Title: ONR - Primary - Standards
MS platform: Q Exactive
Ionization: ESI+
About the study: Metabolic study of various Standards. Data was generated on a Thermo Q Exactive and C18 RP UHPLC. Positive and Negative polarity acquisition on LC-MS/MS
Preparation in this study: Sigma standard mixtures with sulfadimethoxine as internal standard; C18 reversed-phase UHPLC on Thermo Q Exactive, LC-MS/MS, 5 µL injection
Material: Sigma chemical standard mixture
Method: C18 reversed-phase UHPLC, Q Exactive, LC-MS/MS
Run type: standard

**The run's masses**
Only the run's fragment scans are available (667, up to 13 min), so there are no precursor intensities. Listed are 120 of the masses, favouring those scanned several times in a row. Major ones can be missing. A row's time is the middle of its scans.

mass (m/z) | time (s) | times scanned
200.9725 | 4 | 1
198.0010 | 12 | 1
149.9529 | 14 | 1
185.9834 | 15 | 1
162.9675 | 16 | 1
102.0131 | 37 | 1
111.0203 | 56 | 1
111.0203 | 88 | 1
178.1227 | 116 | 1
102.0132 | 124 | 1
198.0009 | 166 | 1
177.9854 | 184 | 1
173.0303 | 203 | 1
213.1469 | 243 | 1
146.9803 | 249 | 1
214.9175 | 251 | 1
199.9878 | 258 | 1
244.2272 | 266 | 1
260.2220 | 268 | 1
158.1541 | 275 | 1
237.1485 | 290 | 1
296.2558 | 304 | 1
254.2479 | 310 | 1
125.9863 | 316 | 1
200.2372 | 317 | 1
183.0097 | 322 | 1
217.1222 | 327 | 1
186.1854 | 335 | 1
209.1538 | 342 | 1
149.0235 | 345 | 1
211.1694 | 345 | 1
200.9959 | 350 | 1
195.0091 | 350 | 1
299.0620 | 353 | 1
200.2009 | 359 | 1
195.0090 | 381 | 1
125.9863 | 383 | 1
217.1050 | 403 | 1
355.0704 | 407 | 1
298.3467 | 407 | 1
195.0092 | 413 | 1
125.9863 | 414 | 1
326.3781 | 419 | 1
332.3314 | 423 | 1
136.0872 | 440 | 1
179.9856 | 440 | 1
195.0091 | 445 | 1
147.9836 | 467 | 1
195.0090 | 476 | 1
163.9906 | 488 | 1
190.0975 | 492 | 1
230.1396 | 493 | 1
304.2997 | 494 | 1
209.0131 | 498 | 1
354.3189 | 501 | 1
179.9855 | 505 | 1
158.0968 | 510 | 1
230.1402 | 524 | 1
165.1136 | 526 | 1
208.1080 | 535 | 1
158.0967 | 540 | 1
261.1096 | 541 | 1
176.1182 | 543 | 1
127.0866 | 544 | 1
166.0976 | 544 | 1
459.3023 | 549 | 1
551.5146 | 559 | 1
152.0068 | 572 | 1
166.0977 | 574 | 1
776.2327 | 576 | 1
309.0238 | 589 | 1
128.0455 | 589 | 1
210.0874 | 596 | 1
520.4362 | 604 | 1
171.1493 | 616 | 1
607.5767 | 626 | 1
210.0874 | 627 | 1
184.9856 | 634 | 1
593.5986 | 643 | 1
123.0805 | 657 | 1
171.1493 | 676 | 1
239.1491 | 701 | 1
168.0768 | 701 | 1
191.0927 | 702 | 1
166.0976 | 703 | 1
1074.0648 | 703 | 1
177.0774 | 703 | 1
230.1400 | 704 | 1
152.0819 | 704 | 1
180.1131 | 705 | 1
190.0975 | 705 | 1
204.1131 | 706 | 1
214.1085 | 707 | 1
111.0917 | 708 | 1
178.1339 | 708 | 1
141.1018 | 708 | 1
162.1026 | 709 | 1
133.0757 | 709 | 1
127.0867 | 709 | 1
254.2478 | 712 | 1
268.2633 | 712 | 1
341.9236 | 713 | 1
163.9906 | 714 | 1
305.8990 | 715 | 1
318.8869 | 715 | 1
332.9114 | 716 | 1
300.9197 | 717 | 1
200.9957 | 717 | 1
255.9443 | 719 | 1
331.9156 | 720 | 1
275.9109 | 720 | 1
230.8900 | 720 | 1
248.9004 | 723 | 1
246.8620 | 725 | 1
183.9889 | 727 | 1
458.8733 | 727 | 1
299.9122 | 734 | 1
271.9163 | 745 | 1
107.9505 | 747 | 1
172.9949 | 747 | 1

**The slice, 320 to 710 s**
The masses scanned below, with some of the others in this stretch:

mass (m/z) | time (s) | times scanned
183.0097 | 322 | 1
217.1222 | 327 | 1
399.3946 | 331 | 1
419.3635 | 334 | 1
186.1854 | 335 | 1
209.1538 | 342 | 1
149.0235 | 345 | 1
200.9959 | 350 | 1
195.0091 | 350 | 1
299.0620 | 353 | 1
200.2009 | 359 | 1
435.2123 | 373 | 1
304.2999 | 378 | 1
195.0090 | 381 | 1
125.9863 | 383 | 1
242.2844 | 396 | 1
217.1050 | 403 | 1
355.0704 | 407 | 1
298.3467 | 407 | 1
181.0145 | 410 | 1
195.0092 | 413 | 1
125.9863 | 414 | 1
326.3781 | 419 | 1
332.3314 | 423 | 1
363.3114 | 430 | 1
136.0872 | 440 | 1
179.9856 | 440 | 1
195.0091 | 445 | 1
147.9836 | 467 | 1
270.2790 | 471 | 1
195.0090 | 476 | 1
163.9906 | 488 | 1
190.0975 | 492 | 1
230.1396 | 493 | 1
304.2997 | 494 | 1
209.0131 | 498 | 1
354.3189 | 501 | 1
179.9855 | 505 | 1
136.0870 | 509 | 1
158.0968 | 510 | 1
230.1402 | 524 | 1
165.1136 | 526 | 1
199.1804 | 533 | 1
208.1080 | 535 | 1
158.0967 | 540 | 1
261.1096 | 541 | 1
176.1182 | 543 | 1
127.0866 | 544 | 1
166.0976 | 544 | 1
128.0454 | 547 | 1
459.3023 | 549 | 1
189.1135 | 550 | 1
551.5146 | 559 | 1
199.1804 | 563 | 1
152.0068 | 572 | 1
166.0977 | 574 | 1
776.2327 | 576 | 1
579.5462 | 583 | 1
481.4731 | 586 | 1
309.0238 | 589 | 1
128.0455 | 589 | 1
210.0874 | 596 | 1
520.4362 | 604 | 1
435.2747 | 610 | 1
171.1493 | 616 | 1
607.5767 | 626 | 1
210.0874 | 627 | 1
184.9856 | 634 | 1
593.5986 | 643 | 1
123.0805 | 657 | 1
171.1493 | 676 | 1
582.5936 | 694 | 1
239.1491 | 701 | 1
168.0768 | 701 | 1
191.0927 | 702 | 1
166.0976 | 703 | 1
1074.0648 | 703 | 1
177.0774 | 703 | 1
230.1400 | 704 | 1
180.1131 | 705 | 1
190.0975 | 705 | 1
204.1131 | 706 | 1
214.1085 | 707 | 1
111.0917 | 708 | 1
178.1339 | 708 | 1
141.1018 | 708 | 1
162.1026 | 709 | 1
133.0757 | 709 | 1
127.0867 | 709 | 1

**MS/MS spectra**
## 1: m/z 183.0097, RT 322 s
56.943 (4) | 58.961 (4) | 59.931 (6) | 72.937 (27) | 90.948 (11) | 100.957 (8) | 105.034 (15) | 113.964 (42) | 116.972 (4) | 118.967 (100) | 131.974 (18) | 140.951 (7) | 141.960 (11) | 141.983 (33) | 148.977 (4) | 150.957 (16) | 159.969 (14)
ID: Likely inorganic or metal-containing ion.

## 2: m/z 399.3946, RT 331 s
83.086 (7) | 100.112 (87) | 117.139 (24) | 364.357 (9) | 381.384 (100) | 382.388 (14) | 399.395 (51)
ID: Ion C24H51N2O2+, likely [M+H]+ of C24H50N2O2; structure open.
Annotated peaks:
  399.395 = C24H51N2O2+ precursor
  381.384 = C24H49N2O+ loss of H2O
  364.357 = C24H46NO+ loss of H2O + NH3
  117.139 = C6H17N2+
  100.112 = C6H14N+
  83.086 = C6H11+

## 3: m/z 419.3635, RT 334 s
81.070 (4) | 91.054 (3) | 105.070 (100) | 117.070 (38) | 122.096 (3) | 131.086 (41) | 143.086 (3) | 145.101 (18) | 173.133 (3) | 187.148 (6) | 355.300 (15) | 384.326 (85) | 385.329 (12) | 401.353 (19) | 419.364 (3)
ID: Ion C26H47N2O2+, likely [M+H]+ of C26H46N2O2; structure open.
Annotated peaks:
  419.364 = C26H47N2O2+ precursor
  401.353 = C26H45N2O+ loss of H2O
  384.326 = C26H42NO+ loss of H2O + NH3
  355.300 = C25H39O+
  187.148 = C14H19+
  145.101 = C11H13+
  131.086 = C10H11+
  117.070 = C9H9+
  105.070 = C8H9+

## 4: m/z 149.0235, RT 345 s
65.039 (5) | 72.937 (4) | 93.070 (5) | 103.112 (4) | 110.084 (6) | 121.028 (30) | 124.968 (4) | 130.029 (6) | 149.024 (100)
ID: Composition C8H5O3+; not identified further.
Annotated peaks:
  149.024 = C8H5O3+ precursor
  121.028 = C7H5O2+ loss of CO
  65.039 = C5H5+ loss of C3O3

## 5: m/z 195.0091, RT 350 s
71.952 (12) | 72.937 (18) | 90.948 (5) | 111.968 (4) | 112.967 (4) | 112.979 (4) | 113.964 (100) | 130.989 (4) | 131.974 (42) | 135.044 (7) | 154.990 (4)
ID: Likely inorganic or metal-containing ion.

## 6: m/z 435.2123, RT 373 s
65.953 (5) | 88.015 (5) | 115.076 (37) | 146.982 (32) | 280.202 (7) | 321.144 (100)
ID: Ion C18H37NaO8P+, likely [M+Na]+ of C18H37O8P; structure open. Likely class: Organic phosphoric acids and derivatives.
Candidates for C18H37O8P [M+Na]+, with the chance of each:
  bis(2-butoxyethyl) 2-(4-oxobutoxy)ethyl phosphate, CCCCOCCOP(=O)(OCCOCCCC)OCCOCCCC=O (11%)
  CCCCOCCOP(=O)(OCCOCCCC)OCCOC(=O)CCC (in silico) (8%)
  CCCCOCCOP(=O)(OCCOCCCC)OCCOC(=O)C(C)C (in silico) (3%)
  something else (78%)
Annotated peaks:
  321.144 = C12H27NaO6P+
  146.982 = C2H5NaO4P+
  115.076 = C6H11O2+

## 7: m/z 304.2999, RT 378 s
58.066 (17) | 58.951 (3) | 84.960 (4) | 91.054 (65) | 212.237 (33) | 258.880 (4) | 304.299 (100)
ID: Benzododecinium, CCCCCCCCCCCC[N+](C)(C)Cc1ccccc1 or a close isomer (C21H38N, [M]+). Likely class: Benzene and substituted derivatives.
Annotated peaks:
  304.299 = C21H38N+ precursor
  212.237 = C14H30N+ loss of C7H8
  91.054 = C7H7+
  58.066 = C3H8N+

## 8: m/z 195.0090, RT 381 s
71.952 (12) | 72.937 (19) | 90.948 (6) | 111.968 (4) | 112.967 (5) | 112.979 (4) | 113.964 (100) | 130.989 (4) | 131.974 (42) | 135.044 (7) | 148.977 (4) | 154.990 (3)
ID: Likely inorganic or metal-containing ion.

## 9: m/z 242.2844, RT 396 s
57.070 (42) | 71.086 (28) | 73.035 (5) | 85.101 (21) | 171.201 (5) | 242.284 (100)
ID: Composition C16H36N+; not identified further. Likely class: Organonitrogen compounds.
Annotated peaks:
  242.284 = C16H36N+ precursor
  85.101 = C6H13+
  71.086 = C5H11+
  57.070 = C4H9+

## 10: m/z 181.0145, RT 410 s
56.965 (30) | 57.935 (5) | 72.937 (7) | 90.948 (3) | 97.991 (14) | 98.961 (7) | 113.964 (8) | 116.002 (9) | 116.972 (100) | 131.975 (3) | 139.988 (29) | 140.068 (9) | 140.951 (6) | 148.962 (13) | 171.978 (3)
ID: Likely inorganic or metal-containing ion.

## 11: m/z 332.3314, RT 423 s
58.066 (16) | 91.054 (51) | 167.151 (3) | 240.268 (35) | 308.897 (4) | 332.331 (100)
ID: Benzyl-dimethyl-tetradecylammonium, CCCCCCCCCCCCCC[N+](C)(C)Cc1ccccc1 or a close isomer (C23H42N, [M]+). Likely class: Benzene and substituted derivatives.
Annotated peaks:
  332.331 = C23H42N+ precursor
  240.268 = C16H34N+ loss of C7H8
  91.054 = C7H7+
  58.066 = C3H8N+

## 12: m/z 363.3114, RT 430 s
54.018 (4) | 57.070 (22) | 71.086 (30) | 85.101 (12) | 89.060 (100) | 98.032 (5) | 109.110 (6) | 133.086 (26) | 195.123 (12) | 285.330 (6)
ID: [M+H]+ of C20H42O5. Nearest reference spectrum 3,6,9,12-Tetraoxatetracosan-1-ol, CCCCCCCCCCCCOCCOCCOCCOCCO; the fit is partial, so an isomer is as likely. Chain isomers are possible.
Annotated peaks:
  195.123 = C8H19O5+
  85.101 = C6H13+
  71.086 = C5H11+
  57.070 = C4H9+

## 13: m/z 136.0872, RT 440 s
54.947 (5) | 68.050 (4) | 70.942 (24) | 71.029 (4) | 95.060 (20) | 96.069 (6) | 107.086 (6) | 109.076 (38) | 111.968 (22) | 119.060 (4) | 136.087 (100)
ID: Composition C7H10N3+; not identified further.
Annotated peaks:
  136.087 = C7H10N3+ precursor
  119.060 = C7H7N2+ loss of NH3
  109.076 = C6H9N2+ loss of HCN
  95.060 = C5H7N2+ loss of C2H3N
  68.050 = C4H6N+ loss of C3H4N2

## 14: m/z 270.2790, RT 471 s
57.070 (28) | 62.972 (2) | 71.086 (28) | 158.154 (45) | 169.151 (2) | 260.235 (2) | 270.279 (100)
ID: Ion C17H36NO+, likely [M+H]+ of C17H35NO; structure open.
Candidates for C17H35NO [M+H]+, with the chance of each:
  N,N-bis(2-ethylhexyl)formamide, CCCCC(CC)CN(C=O)CC(CC)CCCC (28%)
  N,N-dioctylformamide, CCCCCCCCN(C=O)CCCCCCCC (6%)
  N-octylnonanamide, CCCCCCCCNC(=O)CCCCCCCC (4%)
  something else (62%)
Annotated peaks:
  270.279 = C17H36NO+ precursor
  158.154 = C9H20NO+
  71.086 = C5H11+
  57.070 = C4H9+

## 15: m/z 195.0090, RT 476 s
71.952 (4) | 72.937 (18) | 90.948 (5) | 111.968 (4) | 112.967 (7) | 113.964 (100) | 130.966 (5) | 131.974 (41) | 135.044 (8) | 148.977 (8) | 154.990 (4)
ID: Likely inorganic or metal-containing ion.

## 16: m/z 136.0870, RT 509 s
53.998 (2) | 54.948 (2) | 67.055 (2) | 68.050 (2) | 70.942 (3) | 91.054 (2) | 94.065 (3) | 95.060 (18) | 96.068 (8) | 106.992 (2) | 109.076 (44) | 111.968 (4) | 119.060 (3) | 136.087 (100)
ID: Composition C7H10N3+; not identified further.
Annotated peaks:
  136.087 = C7H10N3+ precursor
  119.060 = C7H7N2+ loss of NH3
  109.076 = C6H9N2+ loss of HCN
  95.060 = C5H7N2+ loss of C2H3N
  94.065 = C6H8N+ loss of CH2N2
  68.050 = C4H6N+ loss of C3H4N2
  67.055 = C5H7+ loss of C2H3N3

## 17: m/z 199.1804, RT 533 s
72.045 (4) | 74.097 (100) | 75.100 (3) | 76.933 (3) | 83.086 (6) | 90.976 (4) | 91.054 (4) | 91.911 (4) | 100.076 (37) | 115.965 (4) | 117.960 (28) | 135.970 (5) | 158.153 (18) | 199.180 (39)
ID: Ion C11H23N2O+, likely [M+H]+ of C11H22N2O; structure open. Likely class: Organic carbonic acids and derivatives.
Candidates for C11H22N2O [M+H]+, with the chance of each:
  3-cyclohexyl-1,1-diethylurea, CCN(CC)C(=O)NC1CCCCC1 (38%)
  something else (62%)
Annotated peaks:
  199.180 = C11H23N2O+ precursor
  158.153 = C9H20NO+ loss of C2H3N
  100.076 = C5H10NO+ loss of C6H13N
  91.054 = C7H7+
  83.086 = C6H11+
  74.097 = C4H12N+

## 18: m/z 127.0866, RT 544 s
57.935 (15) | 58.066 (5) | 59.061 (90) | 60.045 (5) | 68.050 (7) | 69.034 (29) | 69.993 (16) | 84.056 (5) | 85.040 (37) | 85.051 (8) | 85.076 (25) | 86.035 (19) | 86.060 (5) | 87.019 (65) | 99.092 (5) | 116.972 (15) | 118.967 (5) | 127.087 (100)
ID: Ion C6H11N2O+, likely [M+H]+ of C6H10N2O; structure open.
Candidates for C6H10N2O [M+H]+, with the chance of each:
  2,4-dimethyl-4,5-dihydro-1H-pyrimidin-6-one, CC1=NC(C)CC(=O)N1 (50%)
  something else (50%)
Annotated peaks:
  127.087 = C6H11N2O+ precursor
  99.092 = C5H11N2+ loss of CO
  86.060 = C4H8NO+ loss of C2H3N
  85.076 = C4H9N2+ loss of C2H2O
  85.040 = C3H5N2O+ loss of C3H6
  69.034 = C4H5O+ loss of C2H6N2
  68.050 = C4H6N+ loss of C2H5NO
  60.045 = C2H6NO+ loss of C4H5N
  59.061 = C2H7N2+ loss of C4H4O
  58.066 = C3H8N+ loss of C3H3NO

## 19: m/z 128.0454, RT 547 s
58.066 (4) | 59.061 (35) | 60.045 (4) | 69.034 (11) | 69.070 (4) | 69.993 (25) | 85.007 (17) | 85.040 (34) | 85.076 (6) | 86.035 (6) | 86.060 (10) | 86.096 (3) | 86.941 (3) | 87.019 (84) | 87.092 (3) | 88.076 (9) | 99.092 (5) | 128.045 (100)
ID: Composition C4H6N3O2+; not identified further.
Annotated peaks:
  128.045 = C4H6N3O2+ precursor
  87.019 = C2H3N2O2+ loss of C2H3N
  85.040 = C3H5N2O+ loss of HNCO
  69.993 = C2NO2+ loss of C2H6N2
  60.045 = C2H6NO+ loss of C2N2O

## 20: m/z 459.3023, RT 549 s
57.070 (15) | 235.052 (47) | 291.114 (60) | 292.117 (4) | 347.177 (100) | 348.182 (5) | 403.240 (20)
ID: Ion C28H44O3P+, likely [M+H]+ of C28H43O3P; structure open.
Candidates for C28H43O3P [M+H]+, with the chance of each:
  bis(2,4-ditert-butylphenyl) hydrogen phosphite, CC(C)(C)c1ccc(OP(O)Oc2ccc(C(C)(C)C)cc2C(C)(C)C)c(C(C)(C)C)c1 (49%)
  bis(3,5-ditert-butylphenyl) hydrogen phosphite, CC(C)(C)c1cc(OP(O)Oc2cc(C(C)(C)C)cc(C(C)(C)C)c2)cc(C(C)(C)C)c1 (3%)
  bis(3,4-ditert-butylphenyl) hydrogen phosphite, CC(C)(C)c1ccc(OP(O)Oc2ccc(C(C)(C)C)c(C(C)(C)C)c2)cc1C(C)(C)C (3%)
  something else (45%)
Annotated peaks:
  403.240 = C24H36O3P+ loss of C4H8
  347.177 = C20H28O3P+
  291.114 = C16H20O3P+
  235.052 = C12H12O3P+
  57.070 = C4H9+

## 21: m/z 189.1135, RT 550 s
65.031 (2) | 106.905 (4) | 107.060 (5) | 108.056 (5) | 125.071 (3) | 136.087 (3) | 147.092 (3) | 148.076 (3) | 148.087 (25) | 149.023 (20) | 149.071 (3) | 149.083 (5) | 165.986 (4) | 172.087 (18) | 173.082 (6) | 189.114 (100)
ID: Composition C10H13N4+; not identified further.
Annotated peaks:
  189.114 = C10H13N4+ precursor
  173.082 = C9H9N4+ loss of CH4
  172.087 = C10H10N3+ loss of NH3
  149.083 = C7H9N4+ loss of C3H4
  148.087 = C8H10N3+ loss of C2H3N
  147.092 = C9H11N2+ loss of CH2N2
  136.087 = C7H10N3+ loss of C3H3N
  108.056 = C5H6N3+ loss of C5H7N
  107.060 = C6H7N2+ loss of C4H6N2

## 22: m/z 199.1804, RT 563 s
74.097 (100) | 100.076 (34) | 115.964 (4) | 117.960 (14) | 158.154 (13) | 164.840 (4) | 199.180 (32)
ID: Ion C11H23N2O+, likely [M+H]+ of C11H22N2O; structure open. Likely class: Organic carbonic acids and derivatives.
Candidates for C11H22N2O [M+H]+, with the chance of each:
  3-cyclohexyl-1,1-diethylurea, CCN(CC)C(=O)NC1CCCCC1 (35%)
  something else (65%)
Annotated peaks:
  199.180 = C11H23N2O+ precursor
  158.154 = C9H20NO+ loss of C2H3N
  100.076 = C5H10NO+ loss of C6H13N
  74.097 = C4H12N+

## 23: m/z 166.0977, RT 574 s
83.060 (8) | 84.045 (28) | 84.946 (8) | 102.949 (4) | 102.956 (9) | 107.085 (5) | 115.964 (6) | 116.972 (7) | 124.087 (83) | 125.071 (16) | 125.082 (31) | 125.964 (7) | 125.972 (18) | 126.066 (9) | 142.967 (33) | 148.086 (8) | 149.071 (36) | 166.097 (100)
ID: Composition C8H12N3O+; not identified further.
Annotated peaks:
  166.097 = C8H12N3O+ precursor
  149.071 = C8H9N2O+ loss of NH3
  148.086 = C8H10N3+ loss of H2O
  126.066 = C5H8N3O+ loss of C3H4
  125.071 = C6H9N2O+ loss of C2H3N
  124.087 = C6H10N3+ loss of C2H2O
  84.045 = C4H6NO+ loss of C4H6N2
  83.060 = C4H7N2+ loss of C4H5NO

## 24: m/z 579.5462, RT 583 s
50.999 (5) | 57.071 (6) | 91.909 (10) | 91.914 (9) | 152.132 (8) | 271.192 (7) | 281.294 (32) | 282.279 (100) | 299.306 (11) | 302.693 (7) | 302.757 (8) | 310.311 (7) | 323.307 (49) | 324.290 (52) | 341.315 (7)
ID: Ion C36H71N2O3+, likely [M+H]+ of C36H70N2O3; structure open.
Candidates for C36H70N2O3 [M+H]+, with the chance of each:
  CCCCCCCCCCCCCCCC(=O)NCCN(C(C)=O)C(=O)CCCCCCCCCCCCCCC (in silico) (22%)
  something else (78%)
Annotated peaks:
  324.290 = C20H38NO2+
  323.307 = C20H39N2O+
  310.311 = C20H40NO+
  299.306 = C18H39N2O+
  282.279 = C18H36NO+
  57.071 = C4H9+

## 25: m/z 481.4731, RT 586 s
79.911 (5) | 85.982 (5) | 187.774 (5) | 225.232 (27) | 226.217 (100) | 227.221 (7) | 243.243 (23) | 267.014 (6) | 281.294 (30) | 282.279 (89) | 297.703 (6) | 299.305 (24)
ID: Ion C30H61N2O2+, likely [M+H]+ of C30H60N2O2; structure open.
Candidates for C30H60N2O2 [M+H]+, with the chance of each:
  CCCCCCCCCCCCCCCC(=O)NCCNC(=O)CCCCCCCCCCC (in silico) (18%)
  something else (82%)
Annotated peaks:
  299.305 = C18H39N2O+
  282.279 = C18H36NO+
  281.294 = C18H37N2+
  243.243 = C14H31N2O+
  226.217 = C14H28NO+
  225.232 = C14H29N2+

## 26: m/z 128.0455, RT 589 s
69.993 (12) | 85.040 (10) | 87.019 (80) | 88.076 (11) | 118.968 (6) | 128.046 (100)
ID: Composition C4H6N3O2+; not identified further.
Annotated peaks:
  128.046 = C4H6N3O2+ precursor
  87.019 = C2H3N2O2+ loss of C2H3N
  85.040 = C3H5N2O+ loss of HNCO
  69.993 = C2NO2+ loss of C2H6N2

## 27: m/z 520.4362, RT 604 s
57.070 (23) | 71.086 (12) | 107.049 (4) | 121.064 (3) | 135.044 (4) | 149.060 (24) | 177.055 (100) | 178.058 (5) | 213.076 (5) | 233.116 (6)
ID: Ion C32H58NO4+, likely [M+NH4]+ of C32H54O4; structure open.
Annotated peaks:
  233.116 = C14H17O3+
  177.055 = C10H9O3+
  149.060 = C9H9O2+
  107.049 = C7H7O+
  71.086 = C5H11+
  57.070 = C4H9+

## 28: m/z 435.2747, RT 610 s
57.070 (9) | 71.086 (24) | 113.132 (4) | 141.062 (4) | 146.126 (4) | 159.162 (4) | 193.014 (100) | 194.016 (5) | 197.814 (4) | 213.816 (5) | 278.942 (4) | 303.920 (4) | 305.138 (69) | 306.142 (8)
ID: Ion C25H39O6+, likely [M+H]+ of C25H38O6; structure open. Likely class: Benzene and substituted derivatives.
Candidates for C25H38O6 [M+H]+, with the chance of each:
  2,5-bis(2-ethylhexoxycarbonyl)benzoic acid, CCCCC(CC)COC(=O)c1ccc(C(=O)OCC(CC)CCCC)c(C(=O)O)c1 (10%)
  2,4-Di-(2-ethylhexyl) trimellitate, CCCCC(CC)COC(=O)c1ccc(C(=O)O)c(C(=O)OCC(CC)CCCC)c1 (6%)
  3,4-bis(2-ethylhexoxycarbonyl)benzoic acid, CCCCC(CC)COC(=O)c1ccc(C(=O)O)cc1C(=O)OCC(CC)CCCC (6%)
  2,5-bis(octoxycarbonyl)benzoic acid, CCCCCCCCOC(=O)c1ccc(C(=O)OCCCCCCCC)c(C(=O)O)c1 (4%)
  something else (74%)
Annotated peaks:
  305.138 = C17H21O5+
  193.014 = C9H5O5+
  113.132 = C8H17+
  71.086 = C5H11+
  57.070 = C4H9+

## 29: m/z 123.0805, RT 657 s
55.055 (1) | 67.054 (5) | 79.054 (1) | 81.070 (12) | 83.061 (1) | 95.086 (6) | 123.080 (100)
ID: Ion C8H11O+, likely [M+H]+ of C8H10O; structure open. Likely class: Phenols.
Candidates for C8H10O [M+H]+, with the chance of each:
  3,4-Xylenol, Cc1ccc(O)cc1C (8%)
  2,6-Xylenol, Cc1cccc(C)c1O (6%)
  4-Ethylphenol, CCc1ccc(O)cc1 (5%)
  2,4-dimethylphenol, Cc1ccc(O)c(C)c1 (4%)
  2,3-dimethylphenol, Cc1cccc(O)c1C (4%)
  something else (73%)
Annotated peaks:
  123.080 = C8H11O+ precursor
  95.086 = C7H11+ loss of CO
  81.070 = C6H9+ loss of C2H2O
  79.054 = C6H7+ loss of C2H4O
  67.054 = C5H7+ loss of C3H4O
  55.055 = C4H7+ loss of C4H4O

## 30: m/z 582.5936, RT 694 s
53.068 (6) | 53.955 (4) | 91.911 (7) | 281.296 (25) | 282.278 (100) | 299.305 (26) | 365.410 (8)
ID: Ion formula probably C36H76N3O2+.
Candidates for C36H72N2O2 [M+NH4]+, with the chance of each:
  N-[2-(hexadecanoylamino)ethyl]octadecanamide, CCCCCCCCCCCCCCCCCC(=O)NCCNC(=O)CCCCCCCCCCCCCCC (43%)
  something else (57%)
Annotated peaks:
  299.305 = C18H39N2O+
  282.278 = C18H36NO+
  281.296 = C18H37N2+

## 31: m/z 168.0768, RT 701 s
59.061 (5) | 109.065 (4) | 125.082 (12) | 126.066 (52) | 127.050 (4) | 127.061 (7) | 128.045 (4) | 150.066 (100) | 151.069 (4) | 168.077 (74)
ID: Composition C7H10N3O2+; not identified further.
Annotated peaks:
  168.077 = C7H10N3O2+ precursor
  150.066 = C7H8N3O+ loss of H2O
  127.050 = C5H7N2O2+ loss of C2H3N
  126.066 = C5H8N3O+ loss of C2H2O
  59.061 = C2H7N2+

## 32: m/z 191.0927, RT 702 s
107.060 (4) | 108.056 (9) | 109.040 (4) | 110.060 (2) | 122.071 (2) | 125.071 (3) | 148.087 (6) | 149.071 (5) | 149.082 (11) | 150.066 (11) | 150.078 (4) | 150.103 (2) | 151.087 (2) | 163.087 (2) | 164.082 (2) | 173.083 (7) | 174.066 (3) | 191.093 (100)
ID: Composition C9H11N4O+; not identified further.
Annotated peaks:
  191.093 = C9H11N4O+ precursor
  174.066 = C9H8N3O+ loss of NH3
  173.083 = C9H9N4+ loss of H2O
  164.082 = C8H10N3O+ loss of HCN
  151.087 = C8H11N2O+ loss of CN2
  150.066 = C7H8N3O+ loss of C2H3N
  149.082 = C7H9N4+ loss of C2H2O
  149.071 = C8H9N2O+ loss of CH2N2
  148.087 = C8H10N3+ loss of HNCO
  125.071 = C6H9N2O+ loss of C3H2N2
  122.071 = C6H8N3+ loss of C3H3NO
  109.040 = C5H5N2O+ loss of C4H6N2
  108.056 = C5H6N3+ loss of C4H5NO
  107.060 = C6H7N2+ loss of C3H4N2O

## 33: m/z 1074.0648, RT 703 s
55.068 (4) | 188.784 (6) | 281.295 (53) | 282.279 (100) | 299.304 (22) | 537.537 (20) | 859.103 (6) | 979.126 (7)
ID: [2M+H]+ of C34H68N2O2; a weak lead is N-[2-(hexadecanoylamino)ethyl]hexadecanamide, CCCCCCCCCCCCCCCC(=O)NCCNC(=O)CCCCCCCCCCCCCCC or something close to it. This ion alone may not settle the call.
Annotated peaks:
  282.279 = C18H36NO+
  281.295 = C18H37N2+

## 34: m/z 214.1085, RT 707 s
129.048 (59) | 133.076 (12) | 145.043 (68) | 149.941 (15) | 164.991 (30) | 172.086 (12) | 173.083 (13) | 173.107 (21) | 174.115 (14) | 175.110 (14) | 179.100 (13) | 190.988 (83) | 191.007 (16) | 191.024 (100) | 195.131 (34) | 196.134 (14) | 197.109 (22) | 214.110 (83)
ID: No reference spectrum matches. No confident formula.

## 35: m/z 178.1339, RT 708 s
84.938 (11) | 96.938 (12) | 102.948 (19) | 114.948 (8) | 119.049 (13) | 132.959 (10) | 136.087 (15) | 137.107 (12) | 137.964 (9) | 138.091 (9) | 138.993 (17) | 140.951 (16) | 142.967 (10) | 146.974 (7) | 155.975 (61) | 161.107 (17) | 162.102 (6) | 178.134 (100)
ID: Composition C10H16N3+; not identified further. This ion alone may not settle the call.

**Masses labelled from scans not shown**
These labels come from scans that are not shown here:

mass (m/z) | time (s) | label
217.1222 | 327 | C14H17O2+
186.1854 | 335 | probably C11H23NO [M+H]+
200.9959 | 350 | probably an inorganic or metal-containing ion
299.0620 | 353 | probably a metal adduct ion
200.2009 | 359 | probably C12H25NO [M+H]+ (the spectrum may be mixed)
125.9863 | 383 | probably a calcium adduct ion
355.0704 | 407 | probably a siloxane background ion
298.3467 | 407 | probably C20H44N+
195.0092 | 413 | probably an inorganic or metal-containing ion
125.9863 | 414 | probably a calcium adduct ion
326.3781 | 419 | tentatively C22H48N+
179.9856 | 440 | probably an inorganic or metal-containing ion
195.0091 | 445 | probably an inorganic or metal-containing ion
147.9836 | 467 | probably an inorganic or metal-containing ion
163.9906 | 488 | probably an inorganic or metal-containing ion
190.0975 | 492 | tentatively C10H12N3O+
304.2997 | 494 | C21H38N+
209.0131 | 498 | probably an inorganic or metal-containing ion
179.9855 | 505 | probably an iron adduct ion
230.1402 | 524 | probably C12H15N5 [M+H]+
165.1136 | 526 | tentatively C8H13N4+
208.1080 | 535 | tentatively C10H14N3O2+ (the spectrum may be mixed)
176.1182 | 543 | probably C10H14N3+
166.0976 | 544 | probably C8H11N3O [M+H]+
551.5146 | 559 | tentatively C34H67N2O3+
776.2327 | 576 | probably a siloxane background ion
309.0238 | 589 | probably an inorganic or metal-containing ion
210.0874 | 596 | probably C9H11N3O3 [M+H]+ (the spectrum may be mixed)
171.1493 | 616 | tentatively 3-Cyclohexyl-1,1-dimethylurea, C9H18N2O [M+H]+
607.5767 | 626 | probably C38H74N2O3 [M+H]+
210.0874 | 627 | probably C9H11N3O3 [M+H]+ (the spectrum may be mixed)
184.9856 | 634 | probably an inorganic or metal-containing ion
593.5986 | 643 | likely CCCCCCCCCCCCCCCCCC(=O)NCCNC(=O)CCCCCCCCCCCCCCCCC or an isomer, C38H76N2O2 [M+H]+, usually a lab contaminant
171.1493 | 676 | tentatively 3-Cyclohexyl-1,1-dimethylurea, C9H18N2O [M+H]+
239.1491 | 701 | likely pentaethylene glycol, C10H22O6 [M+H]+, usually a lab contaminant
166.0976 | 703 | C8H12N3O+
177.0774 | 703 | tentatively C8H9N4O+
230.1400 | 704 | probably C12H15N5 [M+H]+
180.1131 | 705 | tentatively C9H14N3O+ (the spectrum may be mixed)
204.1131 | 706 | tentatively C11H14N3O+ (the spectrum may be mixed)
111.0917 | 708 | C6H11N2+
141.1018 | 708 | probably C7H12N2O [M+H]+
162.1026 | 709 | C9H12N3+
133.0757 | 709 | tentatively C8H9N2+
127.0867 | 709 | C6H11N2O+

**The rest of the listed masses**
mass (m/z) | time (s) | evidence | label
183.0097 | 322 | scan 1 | probably an inorganic or metal-containing ion
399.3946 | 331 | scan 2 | probably C24H50N2O2 [M+H]+
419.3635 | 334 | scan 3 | probably C26H46N2O2 [M+H]+
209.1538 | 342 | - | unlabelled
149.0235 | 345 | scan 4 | C8H5O3+
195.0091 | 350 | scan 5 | probably an inorganic or metal-containing ion
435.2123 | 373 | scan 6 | probably C18H37O8P [M+Na]+
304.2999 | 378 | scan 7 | Benzododecinium or an isomer, C21H38N [M]+, usually a lab contaminant
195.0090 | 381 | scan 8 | probably an inorganic or metal-containing ion
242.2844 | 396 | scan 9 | C16H36N+
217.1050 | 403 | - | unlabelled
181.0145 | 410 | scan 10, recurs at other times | probably an inorganic or metal-containing ion (perhaps background, or a peak's tail)
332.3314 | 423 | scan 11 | Benzyl-dimethyl-tetradecylammonium or an isomer, C23H42N [M]+, usually a lab contaminant
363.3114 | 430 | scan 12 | tentatively 3,6,9,12-Tetraoxatetracosan-1-ol or an isomer, C20H42O5 [M+H]+, usually a lab contaminant
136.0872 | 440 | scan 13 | C7H10N3+
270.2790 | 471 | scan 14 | probably C17H35NO [M+H]+
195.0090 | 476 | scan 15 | probably an inorganic or metal-containing ion
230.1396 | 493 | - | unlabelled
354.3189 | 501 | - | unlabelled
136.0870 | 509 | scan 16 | C7H10N3+
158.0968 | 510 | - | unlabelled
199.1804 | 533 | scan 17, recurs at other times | probably C11H22N2O [M+H]+ (perhaps background, or a peak's tail)
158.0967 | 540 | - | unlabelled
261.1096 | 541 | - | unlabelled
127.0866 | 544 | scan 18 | probably C6H10N2O [M+H]+
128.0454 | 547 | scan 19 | C4H6N3O2+
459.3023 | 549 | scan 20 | probably C28H43O3P [M+H]+
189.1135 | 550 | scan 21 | C10H13N4+
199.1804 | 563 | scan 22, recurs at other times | probably C11H22N2O [M+H]+ (perhaps background, or a peak's tail)
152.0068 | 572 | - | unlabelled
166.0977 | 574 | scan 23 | C8H12N3O+
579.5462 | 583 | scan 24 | probably C36H70N2O3 [M+H]+
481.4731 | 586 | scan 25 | probably C30H60N2O2 [M+H]+
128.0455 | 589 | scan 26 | C4H6N3O2+
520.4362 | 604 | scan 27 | probably C32H54O4 [M+NH4]+
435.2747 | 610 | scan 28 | probably C25H38O6 [M+H]+
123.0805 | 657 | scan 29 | probably C8H10O [M+H]+
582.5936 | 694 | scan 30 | tentatively C36H76N3O2+
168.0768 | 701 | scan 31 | C7H10N3O2+
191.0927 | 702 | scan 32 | C9H11N4O+
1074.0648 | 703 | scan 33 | tentatively N-[2-(hexadecanoylamino)ethyl]hexadecanamide or an isomer, C34H68N2O2 [2M+H]+, usually a lab contaminant
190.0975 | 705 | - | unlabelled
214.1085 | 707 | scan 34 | unlabelled
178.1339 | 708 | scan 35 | probably C10H16N3+